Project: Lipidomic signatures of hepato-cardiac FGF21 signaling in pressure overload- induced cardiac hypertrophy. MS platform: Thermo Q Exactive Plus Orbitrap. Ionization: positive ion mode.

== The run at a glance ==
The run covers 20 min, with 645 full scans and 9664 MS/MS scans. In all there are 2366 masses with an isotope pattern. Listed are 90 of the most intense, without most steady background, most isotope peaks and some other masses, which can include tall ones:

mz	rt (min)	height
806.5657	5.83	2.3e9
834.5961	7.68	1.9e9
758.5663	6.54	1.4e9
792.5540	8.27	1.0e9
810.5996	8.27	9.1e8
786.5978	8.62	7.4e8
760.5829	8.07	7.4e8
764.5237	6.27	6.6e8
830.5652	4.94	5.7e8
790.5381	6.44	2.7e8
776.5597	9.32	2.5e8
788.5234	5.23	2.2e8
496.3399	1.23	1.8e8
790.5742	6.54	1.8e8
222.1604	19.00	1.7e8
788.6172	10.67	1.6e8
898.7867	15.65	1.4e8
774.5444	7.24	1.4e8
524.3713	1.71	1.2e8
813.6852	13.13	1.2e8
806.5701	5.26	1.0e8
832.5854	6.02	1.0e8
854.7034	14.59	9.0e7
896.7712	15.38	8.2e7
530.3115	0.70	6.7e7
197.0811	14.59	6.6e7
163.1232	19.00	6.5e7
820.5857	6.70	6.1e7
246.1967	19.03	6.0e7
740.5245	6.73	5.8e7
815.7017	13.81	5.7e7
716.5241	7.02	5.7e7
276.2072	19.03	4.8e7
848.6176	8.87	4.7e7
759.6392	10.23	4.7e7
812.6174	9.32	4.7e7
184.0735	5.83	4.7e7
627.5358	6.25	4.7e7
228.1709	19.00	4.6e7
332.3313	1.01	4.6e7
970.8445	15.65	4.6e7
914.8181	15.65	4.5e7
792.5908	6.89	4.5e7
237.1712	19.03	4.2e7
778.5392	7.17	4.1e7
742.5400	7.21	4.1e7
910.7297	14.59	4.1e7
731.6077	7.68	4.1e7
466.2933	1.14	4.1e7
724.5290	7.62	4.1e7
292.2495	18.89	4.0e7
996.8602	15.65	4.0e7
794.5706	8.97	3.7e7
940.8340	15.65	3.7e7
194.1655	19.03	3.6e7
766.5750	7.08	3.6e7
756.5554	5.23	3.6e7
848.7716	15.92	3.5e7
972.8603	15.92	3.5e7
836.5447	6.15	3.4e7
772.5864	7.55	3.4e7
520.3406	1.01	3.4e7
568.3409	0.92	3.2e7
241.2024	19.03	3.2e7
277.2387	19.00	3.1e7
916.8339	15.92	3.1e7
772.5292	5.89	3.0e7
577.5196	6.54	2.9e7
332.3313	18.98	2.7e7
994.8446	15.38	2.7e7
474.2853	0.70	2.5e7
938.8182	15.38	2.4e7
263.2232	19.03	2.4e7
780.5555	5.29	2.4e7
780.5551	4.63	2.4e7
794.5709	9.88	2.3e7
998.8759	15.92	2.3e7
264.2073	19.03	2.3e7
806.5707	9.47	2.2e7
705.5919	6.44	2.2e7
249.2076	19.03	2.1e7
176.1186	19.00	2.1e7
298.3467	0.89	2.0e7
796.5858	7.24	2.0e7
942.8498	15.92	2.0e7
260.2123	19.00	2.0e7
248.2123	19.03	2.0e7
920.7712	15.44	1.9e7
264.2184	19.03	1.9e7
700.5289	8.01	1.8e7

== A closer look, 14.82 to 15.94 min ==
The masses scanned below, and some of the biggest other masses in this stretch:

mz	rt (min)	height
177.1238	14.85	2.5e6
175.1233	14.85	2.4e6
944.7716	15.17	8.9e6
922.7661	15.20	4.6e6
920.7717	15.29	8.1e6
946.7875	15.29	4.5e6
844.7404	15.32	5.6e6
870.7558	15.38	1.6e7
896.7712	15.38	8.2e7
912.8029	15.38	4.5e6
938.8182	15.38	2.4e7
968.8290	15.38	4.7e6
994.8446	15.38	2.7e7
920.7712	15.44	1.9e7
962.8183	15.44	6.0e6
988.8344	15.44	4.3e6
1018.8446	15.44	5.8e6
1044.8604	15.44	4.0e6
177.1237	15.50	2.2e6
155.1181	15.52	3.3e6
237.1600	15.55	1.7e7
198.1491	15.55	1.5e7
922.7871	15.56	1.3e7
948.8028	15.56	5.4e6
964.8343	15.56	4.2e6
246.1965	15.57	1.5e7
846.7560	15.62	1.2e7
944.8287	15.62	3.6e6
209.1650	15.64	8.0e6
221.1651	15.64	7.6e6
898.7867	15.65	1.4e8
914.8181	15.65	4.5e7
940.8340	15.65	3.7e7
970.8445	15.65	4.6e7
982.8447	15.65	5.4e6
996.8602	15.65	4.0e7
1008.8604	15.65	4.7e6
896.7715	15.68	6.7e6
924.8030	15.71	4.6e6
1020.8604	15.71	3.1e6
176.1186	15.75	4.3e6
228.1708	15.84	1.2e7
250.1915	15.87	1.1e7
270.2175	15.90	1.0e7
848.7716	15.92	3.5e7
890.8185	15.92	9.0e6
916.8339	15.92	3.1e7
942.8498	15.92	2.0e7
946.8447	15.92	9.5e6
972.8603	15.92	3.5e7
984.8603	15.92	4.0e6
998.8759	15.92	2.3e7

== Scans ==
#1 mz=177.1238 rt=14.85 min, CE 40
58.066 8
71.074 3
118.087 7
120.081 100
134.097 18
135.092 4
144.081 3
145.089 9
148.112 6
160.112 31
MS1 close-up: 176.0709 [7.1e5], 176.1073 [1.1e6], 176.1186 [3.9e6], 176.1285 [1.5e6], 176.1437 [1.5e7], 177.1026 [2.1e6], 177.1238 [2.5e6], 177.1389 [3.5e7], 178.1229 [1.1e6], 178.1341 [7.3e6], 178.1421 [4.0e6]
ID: By mass alone: 118.087 C5H12NO2+. No formula scored well. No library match. The spectrum may be mixed.

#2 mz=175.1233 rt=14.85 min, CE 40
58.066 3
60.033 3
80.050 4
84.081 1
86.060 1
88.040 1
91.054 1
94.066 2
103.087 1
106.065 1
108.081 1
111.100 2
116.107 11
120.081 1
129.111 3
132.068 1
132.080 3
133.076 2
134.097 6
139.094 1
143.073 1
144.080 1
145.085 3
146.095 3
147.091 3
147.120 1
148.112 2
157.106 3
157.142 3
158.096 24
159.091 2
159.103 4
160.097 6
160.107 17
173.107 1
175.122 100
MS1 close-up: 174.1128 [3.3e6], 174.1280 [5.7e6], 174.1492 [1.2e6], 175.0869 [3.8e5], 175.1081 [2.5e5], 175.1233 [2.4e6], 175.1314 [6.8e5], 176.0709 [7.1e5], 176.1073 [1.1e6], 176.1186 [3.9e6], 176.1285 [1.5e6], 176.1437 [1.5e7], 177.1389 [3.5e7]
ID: Losses from the precursor: NH3 to 158.096, C2H4 to 147.091. By mass alone: 159.103 C8H15O3+, 133.076 C8H9N2+, 94.066 C6H8N+, 80.050 C5H6N+. No formula scored well. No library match.

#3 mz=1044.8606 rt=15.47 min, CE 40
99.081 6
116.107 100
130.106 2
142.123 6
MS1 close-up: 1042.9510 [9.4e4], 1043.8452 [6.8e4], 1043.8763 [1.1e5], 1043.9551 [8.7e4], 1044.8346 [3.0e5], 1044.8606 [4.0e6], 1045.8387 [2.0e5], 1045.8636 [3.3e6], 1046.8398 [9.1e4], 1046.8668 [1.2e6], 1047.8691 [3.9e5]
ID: By mass alone: 116.107 C6H14NO+, 99.081 C6H11O+. No formula scored well. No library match.

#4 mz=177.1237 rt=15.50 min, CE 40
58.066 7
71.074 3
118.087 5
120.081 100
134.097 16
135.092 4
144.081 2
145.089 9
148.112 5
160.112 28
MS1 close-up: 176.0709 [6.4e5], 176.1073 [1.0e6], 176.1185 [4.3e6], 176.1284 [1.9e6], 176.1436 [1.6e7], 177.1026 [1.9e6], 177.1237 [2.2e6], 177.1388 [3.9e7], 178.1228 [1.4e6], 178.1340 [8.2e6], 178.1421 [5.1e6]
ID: By mass alone: 118.087 C5H12NO2+. No formula scored well. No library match. The spectrum may be mixed.

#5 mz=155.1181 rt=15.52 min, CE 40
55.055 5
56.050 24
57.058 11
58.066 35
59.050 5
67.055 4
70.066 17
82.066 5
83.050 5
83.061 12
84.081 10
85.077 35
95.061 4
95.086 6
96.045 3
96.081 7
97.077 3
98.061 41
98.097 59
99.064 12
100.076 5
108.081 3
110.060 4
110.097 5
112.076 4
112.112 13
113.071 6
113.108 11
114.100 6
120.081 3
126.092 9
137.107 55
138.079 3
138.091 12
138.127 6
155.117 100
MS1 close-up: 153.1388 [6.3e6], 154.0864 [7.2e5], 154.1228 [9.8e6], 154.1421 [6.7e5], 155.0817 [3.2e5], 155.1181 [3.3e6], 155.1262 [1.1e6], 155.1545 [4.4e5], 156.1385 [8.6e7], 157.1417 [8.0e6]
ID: Losses from the precursor: NH3 to 138.091, H2O to 137.107, C2H2O to 113.108, HNCO to 112.112. Ranked ion formulas (unconfirmed): C8H15N2O+ 0.89. Assuming C8H15N2O+: peaks explained: 138.091 C8H12NO+, 137.107 C8H13N2+, 126.092 C7H12NO+, 113.108 C6H13N2+, 113.071 C5H9N2O+, 112.112 C7H14N+, 112.076 C6H10NO+, 110.097 C7H12N+, 110.060 C6H8NO+, 108.081 C7H10N+, 100.076 C5H10NO+, 98.097 C6H12N+, 98.061 C5H8NO+, 97.077 C5H9N2+, 96.081 C6H10N+, 96.045 C5H6NO+, 95.086 C7H11+, 95.061 C5H7N2+, 85.077 C4H9N2+, 84.081 C5H10N+, 83.061 C4H7N2+, 83.050 C5H7O+, 82.066 C5H8N+, 70.066 C4H8N+, 67.055 C5H7+, 59.050 C3H7O+, 58.066 C3H8N+, 56.050 C3H6N+, 55.055 C4H7+. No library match.

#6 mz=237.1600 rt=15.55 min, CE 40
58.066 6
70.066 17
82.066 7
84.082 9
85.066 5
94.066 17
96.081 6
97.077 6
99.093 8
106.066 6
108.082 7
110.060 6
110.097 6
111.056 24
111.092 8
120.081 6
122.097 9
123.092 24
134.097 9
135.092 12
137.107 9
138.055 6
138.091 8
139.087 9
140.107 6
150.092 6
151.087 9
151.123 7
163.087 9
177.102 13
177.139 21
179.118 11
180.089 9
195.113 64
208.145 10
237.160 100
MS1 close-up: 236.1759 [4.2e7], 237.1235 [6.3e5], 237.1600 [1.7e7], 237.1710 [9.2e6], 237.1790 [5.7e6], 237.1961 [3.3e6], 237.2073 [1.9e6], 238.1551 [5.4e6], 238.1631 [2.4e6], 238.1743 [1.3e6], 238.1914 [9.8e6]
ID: Ion formula C13H21N2O2+; adduct and structure open. This ion alone may not settle the call. The spectrum may be mixed.
Peak formulas, by exact mass:
237.160: precursor
180.089: C9H12N2O2+•
177.102: C10H13N2O+
163.087: C9H11N2O+
151.123: C9H15N2+
151.087: C8H11N2O+
150.092: C9H12NO+
140.107: C8H14NO+
139.087: C7H11N2O+
138.091: C8H12NO+
138.055: C7H8NO2+
137.107: C8H13N2+
123.092: C7H11N2+
111.092: C6H11N2+
111.056: C5H7N2O+
110.097: C7H12N+
110.060: C6H8NO+
108.082: C7H10N+
106.066: C7H8N+
99.093: C5H11N2+
97.077: C5H9N2+
96.081: C6H10N+
94.066: C6H8N+
85.066: C5H9O+
84.082: C5H10N+
82.066: C5H8N+
70.066: C4H8N+
58.066: C3H8N+

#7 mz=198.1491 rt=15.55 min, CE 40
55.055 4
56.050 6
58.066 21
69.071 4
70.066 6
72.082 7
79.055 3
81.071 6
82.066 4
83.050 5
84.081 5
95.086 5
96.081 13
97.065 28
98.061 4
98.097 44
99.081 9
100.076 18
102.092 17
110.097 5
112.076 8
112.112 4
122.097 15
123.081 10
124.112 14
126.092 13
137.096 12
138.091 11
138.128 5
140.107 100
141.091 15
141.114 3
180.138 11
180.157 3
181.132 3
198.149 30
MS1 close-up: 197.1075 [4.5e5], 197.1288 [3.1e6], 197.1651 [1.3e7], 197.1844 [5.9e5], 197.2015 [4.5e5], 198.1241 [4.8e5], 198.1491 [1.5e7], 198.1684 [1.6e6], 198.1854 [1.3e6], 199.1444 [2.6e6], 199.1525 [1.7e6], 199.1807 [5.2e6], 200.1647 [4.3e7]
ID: Ion C11H20NO2+, likely [M+H]+ of C11H19NO2; structure open.
Peak formulas, by exact mass:
198.149: precursor
180.138: C11H18NO+
141.091: C8H13O2+
140.107: C8H14NO+
138.128: C9H16N+
138.091: C8H12NO+
137.096: C9H13O+
126.092: C7H12NO+
124.112: C8H14N+
123.081: C8H11O+
112.112: C7H14N+
112.076: C6H10NO+
110.097: C7H12N+
102.092: C5H12NO+
100.076: C5H10NO+
99.081: C6H11O+
98.097: C6H12N+
98.061: C5H8NO+
97.065: C6H9O+
96.081: C6H10N+
95.086: C7H11+
84.081: C5H10N+
83.050: C5H7O+
82.066: C5H8N+
81.071: C6H9+
72.082: C4H10N+
70.066: C4H8N+
69.071: C5H9+
58.066: C3H8N+
56.050: C3H6N+
55.055: C4H7+

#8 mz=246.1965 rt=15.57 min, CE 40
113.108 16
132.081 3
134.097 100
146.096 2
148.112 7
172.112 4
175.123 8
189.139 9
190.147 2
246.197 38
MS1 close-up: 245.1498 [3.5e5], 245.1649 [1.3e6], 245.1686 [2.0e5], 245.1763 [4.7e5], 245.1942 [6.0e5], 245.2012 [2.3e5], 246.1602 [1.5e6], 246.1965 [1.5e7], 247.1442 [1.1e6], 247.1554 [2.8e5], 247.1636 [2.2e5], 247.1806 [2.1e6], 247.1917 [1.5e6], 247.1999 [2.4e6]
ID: Ranked ion formulas (unconfirmed): C15H24N3+ 0.65. Assuming C15H24N3+: fragment formulas: 189.139 C12H17N2+, 175.123 C11H15N2+, 148.112 C10H14N+, 113.108 C6H13N2+. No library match.

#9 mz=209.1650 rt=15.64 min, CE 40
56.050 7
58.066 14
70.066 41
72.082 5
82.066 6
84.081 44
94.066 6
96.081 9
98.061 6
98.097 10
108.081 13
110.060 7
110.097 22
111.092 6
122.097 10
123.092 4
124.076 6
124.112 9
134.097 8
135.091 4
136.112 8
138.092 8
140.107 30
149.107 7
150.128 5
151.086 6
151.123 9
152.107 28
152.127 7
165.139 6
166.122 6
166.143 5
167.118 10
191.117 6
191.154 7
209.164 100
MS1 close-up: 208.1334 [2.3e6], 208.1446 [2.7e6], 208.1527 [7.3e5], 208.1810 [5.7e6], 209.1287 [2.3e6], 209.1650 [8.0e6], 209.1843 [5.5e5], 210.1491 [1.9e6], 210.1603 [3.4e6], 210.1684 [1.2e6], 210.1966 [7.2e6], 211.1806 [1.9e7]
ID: Losses from the precursor: H2O to 191.154, C3H6 to 167.118. By mass alone: 150.128 C10H16N+, 124.112 C8H14N+, 124.076 C7H10NO+, 111.092 C6H11N2+, 110.097 C7H12N+, 110.060 C6H8NO+, 108.081 C7H10N+, 98.097 C6H12N+, 98.061 C5H8NO+, 96.081 C6H10N+, 94.066 C6H8N+, 84.081 C5H10N+, 82.066 C5H8N+, 72.082 C4H10N+, 70.066 C4H8N+. Often a marker: 84.081 (lysine or pipecolate immonium), 70.066 (proline immonium); isomers are possible. No formula scored well. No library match.

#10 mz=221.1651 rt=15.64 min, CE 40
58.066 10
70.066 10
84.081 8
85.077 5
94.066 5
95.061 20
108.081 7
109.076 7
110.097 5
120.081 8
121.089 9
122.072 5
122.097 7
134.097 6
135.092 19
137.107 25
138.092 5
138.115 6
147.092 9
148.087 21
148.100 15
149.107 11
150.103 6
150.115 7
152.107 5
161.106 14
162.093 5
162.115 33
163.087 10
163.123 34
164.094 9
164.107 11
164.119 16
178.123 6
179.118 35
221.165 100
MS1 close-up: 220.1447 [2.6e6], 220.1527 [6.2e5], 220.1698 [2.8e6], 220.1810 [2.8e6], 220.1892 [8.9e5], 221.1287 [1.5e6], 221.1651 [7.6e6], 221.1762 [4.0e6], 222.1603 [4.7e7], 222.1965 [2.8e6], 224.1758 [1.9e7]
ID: Ion formula probably C13H21N2O+. This ion alone may not settle the call. The spectrum may be mixed.
Peak formulas, by exact mass:
221.165: precursor
178.123: C11H16NO+
164.107: C10H14NO+
163.087: C9H11N2O+
162.115: C10H14N2+•
152.107: C9H14NO+
150.115: C9H14N2+•
149.107: C9H13N2+
148.100: C9H12N2+•
147.092: C9H11N2+
138.092: C8H12NO+
137.107: C8H13N2+
121.089: C8H11N+•
110.097: C7H12N+
109.076: C6H9N2+
108.081: C7H10N+
95.061: C5H7N2+
94.066: C6H8N+
85.077: C4H9N2+
84.081: C5H10N+
70.066: C4H8N+
58.066: C3H8N+

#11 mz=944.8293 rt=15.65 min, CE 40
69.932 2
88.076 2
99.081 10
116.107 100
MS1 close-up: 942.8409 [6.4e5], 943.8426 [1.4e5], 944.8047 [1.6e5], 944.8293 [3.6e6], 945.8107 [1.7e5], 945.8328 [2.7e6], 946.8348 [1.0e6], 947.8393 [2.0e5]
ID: By mass alone: 116.107 C6H14NO+, 99.081 C6H11O+. No formula scored well. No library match.

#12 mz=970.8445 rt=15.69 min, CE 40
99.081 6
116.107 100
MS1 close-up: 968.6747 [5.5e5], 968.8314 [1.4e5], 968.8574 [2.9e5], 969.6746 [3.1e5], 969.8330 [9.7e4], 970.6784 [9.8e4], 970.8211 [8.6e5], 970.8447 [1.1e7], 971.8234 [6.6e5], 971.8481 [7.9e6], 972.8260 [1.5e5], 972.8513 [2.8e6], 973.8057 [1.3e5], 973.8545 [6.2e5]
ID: By mass alone: 116.107 C6H14NO+, 99.081 C6H11O+. No formula scored well. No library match.

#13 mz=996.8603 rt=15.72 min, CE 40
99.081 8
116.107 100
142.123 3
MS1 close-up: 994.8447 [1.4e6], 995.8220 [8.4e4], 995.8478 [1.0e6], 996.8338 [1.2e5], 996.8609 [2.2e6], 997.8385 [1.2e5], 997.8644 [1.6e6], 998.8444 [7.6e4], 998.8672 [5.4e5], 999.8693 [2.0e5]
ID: By mass alone: 116.107 C6H14NO+, 99.081 C6H11O+. No formula scored well. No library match.

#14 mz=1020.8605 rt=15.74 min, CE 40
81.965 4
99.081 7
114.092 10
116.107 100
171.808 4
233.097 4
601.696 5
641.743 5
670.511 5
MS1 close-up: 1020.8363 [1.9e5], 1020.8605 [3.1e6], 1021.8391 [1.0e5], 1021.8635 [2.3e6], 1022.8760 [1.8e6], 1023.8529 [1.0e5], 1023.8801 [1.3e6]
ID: By mass alone: 116.107 C6H14NO+, 114.092 C6H12NO+, 99.081 C6H11O+. No formula scored well. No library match.

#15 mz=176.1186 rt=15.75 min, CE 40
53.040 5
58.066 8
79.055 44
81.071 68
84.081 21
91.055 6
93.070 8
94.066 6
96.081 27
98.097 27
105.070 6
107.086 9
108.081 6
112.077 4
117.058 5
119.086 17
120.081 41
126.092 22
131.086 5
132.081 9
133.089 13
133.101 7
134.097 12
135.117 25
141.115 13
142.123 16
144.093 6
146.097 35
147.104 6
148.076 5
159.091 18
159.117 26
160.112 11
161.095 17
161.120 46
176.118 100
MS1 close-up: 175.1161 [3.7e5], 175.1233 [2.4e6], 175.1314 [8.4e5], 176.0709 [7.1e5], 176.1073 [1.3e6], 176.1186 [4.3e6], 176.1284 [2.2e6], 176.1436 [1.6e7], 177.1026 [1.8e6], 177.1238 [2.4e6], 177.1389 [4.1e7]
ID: By mass alone: 135.117 C10H15+, 132.081 C9H10N+, 131.086 C10H11+, 119.086 C9H11+, 108.081 C7H10N+, 107.086 C8H11+, 105.070 C8H9+, 96.081 C6H10N+, 94.066 C6H8N+, 93.070 C7H9+, 91.055 C7H7+, 81.071 C6H9+, 79.055 C6H7+. No formula scored well. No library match. The spectrum may be mixed.

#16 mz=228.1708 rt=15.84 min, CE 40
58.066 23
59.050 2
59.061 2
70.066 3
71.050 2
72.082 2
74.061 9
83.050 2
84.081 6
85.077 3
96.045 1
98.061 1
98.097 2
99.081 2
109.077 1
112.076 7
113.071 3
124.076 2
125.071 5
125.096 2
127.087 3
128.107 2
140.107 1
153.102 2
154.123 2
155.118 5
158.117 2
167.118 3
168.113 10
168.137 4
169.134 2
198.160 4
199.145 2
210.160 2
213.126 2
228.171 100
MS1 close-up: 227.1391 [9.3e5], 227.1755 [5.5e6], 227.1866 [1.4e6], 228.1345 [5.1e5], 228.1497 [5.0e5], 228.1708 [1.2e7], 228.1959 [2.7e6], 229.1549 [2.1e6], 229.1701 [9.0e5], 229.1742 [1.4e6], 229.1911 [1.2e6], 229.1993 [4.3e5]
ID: Ion formula probably C11H22N3O2+. This ion alone may not settle the call.
Peak formulas, by exact mass:
228.171: precursor
199.145: C10H19N2O2+
198.160: C10H20N3O+
169.134: C9H17N2O+
167.118: C9H15N2O+
158.117: C8H16NO2+
155.118: C8H15N2O+
154.123: C9H16NO+
140.107: C8H14NO+
128.107: C7H14NO+
127.087: C6H11N2O+
125.096: C8H13O+
125.071: C6H9N2O+
124.076: C7H10NO+
113.071: C5H9N2O+
112.076: C6H10NO+
109.077: C6H9N2+
99.081: C6H11O+
98.097: C6H12N+
98.061: C5H8NO+
96.045: C5H6NO+
85.077: C4H9N2+
84.081: C5H10N+
83.050: C5H7O+
74.061: C3H8NO+
72.082: C4H10N+
71.050: C4H7O+
70.066: C4H8N+
59.061: C2H7N2+
59.050: C3H7O+
58.066: C3H8N+

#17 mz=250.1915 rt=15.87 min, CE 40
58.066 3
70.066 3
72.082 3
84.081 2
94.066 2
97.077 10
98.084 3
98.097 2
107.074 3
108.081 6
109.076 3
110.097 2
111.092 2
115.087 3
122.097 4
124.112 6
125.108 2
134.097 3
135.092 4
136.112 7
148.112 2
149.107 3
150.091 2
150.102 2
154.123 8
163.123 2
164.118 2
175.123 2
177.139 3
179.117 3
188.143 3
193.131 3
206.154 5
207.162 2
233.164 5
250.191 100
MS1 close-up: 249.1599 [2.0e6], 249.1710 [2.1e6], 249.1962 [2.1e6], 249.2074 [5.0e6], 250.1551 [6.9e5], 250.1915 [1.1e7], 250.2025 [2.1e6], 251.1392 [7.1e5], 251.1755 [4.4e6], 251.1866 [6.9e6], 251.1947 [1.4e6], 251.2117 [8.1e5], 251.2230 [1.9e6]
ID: By mass alone: 136.112 C9H14N+, 125.108 C7H13N2+, 124.112 C8H14N+, 115.087 C5H11N2O+, 111.092 C6H11N2+, 110.097 C7H12N+, 109.076 C6H9N2+, 108.081 C7H10N+, 98.097 C6H12N+, 97.077 C5H9N2+, 94.066 C6H8N+, 84.081 C5H10N+, 72.082 C4H10N+, 70.066 C4H8N+. Often a marker: 84.081 (lysine or pipecolate immonium), 70.066 (proline immonium); isomers are possible. No formula scored well. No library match.

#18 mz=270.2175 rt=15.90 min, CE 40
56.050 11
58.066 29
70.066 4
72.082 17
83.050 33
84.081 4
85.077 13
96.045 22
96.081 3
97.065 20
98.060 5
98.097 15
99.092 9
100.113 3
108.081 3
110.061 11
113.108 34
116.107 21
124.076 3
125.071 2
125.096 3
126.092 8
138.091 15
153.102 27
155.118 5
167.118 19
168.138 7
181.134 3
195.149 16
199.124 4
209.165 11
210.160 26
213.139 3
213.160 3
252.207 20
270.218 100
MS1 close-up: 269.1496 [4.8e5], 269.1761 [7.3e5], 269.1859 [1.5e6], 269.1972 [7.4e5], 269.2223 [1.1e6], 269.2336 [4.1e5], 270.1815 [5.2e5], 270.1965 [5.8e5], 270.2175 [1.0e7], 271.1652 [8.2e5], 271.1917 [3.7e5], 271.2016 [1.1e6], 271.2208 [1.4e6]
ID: Losses from the precursor: H2O to 252.207. By mass alone: 116.107 C6H14NO+, 113.108 C6H13N2+, 110.061 C6H8NO+, 108.081 C7H10N+, 100.113 C6H14N+, 99.092 C5H11N2+, 98.097 C6H12N+, 98.060 C5H8NO+, 97.065 C6H9O+, 96.081 C6H10N+, 96.045 C5H6NO+, 85.077 C4H9N2+, 84.081 C5H10N+, 83.050 C5H7O+, 72.082 C4H10N+, 70.066 C4H8N+. No formula scored well. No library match.

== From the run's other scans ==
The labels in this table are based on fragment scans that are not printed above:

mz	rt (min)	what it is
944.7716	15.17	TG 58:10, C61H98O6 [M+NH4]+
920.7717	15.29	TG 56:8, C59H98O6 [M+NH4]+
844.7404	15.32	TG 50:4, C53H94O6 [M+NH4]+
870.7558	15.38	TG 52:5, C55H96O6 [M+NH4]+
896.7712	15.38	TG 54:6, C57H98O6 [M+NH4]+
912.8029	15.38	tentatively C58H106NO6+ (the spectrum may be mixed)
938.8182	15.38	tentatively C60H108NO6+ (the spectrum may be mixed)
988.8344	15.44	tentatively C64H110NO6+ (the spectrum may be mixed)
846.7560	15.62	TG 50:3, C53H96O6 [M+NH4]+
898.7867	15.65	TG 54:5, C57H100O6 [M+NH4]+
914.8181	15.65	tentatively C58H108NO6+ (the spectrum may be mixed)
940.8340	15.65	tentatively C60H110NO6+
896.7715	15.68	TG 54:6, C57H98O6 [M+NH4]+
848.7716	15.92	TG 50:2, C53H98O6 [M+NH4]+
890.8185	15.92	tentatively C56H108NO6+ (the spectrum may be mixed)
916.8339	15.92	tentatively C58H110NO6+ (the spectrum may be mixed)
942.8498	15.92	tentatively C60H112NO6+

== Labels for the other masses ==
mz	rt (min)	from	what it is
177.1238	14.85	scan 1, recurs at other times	unknown (perhaps background, or a peak's tail)
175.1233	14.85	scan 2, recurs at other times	unknown (perhaps background, or a peak's tail)
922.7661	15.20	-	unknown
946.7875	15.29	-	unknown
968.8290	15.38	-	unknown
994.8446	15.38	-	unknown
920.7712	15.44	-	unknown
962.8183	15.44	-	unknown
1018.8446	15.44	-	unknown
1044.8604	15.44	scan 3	unknown
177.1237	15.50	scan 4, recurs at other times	unknown (perhaps background, or a peak's tail)
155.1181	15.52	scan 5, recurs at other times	unknown (perhaps background, or a peak's tail)
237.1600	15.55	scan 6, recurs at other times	probably C13H21N2O2+ (the spectrum may be mixed) (perhaps background, or a peak's tail)
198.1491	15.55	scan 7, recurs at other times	probably C11H19NO2 [M+H]+ (perhaps background, or a peak's tail)
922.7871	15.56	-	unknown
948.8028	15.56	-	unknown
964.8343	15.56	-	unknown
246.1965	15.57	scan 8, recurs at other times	unknown (perhaps background, or a peak's tail)
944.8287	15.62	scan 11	unknown
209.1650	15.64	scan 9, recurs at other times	unknown (perhaps background, or a peak's tail)
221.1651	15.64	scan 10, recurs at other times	tentatively C13H21N2O+ (the spectrum may be mixed) (perhaps background, or a peak's tail)
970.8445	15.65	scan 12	unknown
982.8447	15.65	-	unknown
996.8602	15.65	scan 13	unknown
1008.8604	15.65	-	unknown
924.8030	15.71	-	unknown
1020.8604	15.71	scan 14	unknown
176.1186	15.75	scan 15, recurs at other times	unknown (perhaps background, or a peak's tail)
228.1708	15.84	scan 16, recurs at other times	tentatively C11H22N3O2+ (perhaps background, or a peak's tail)
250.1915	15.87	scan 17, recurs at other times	unknown (perhaps background, or a peak's tail)
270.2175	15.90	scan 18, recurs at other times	unknown (perhaps background, or a peak's tail)
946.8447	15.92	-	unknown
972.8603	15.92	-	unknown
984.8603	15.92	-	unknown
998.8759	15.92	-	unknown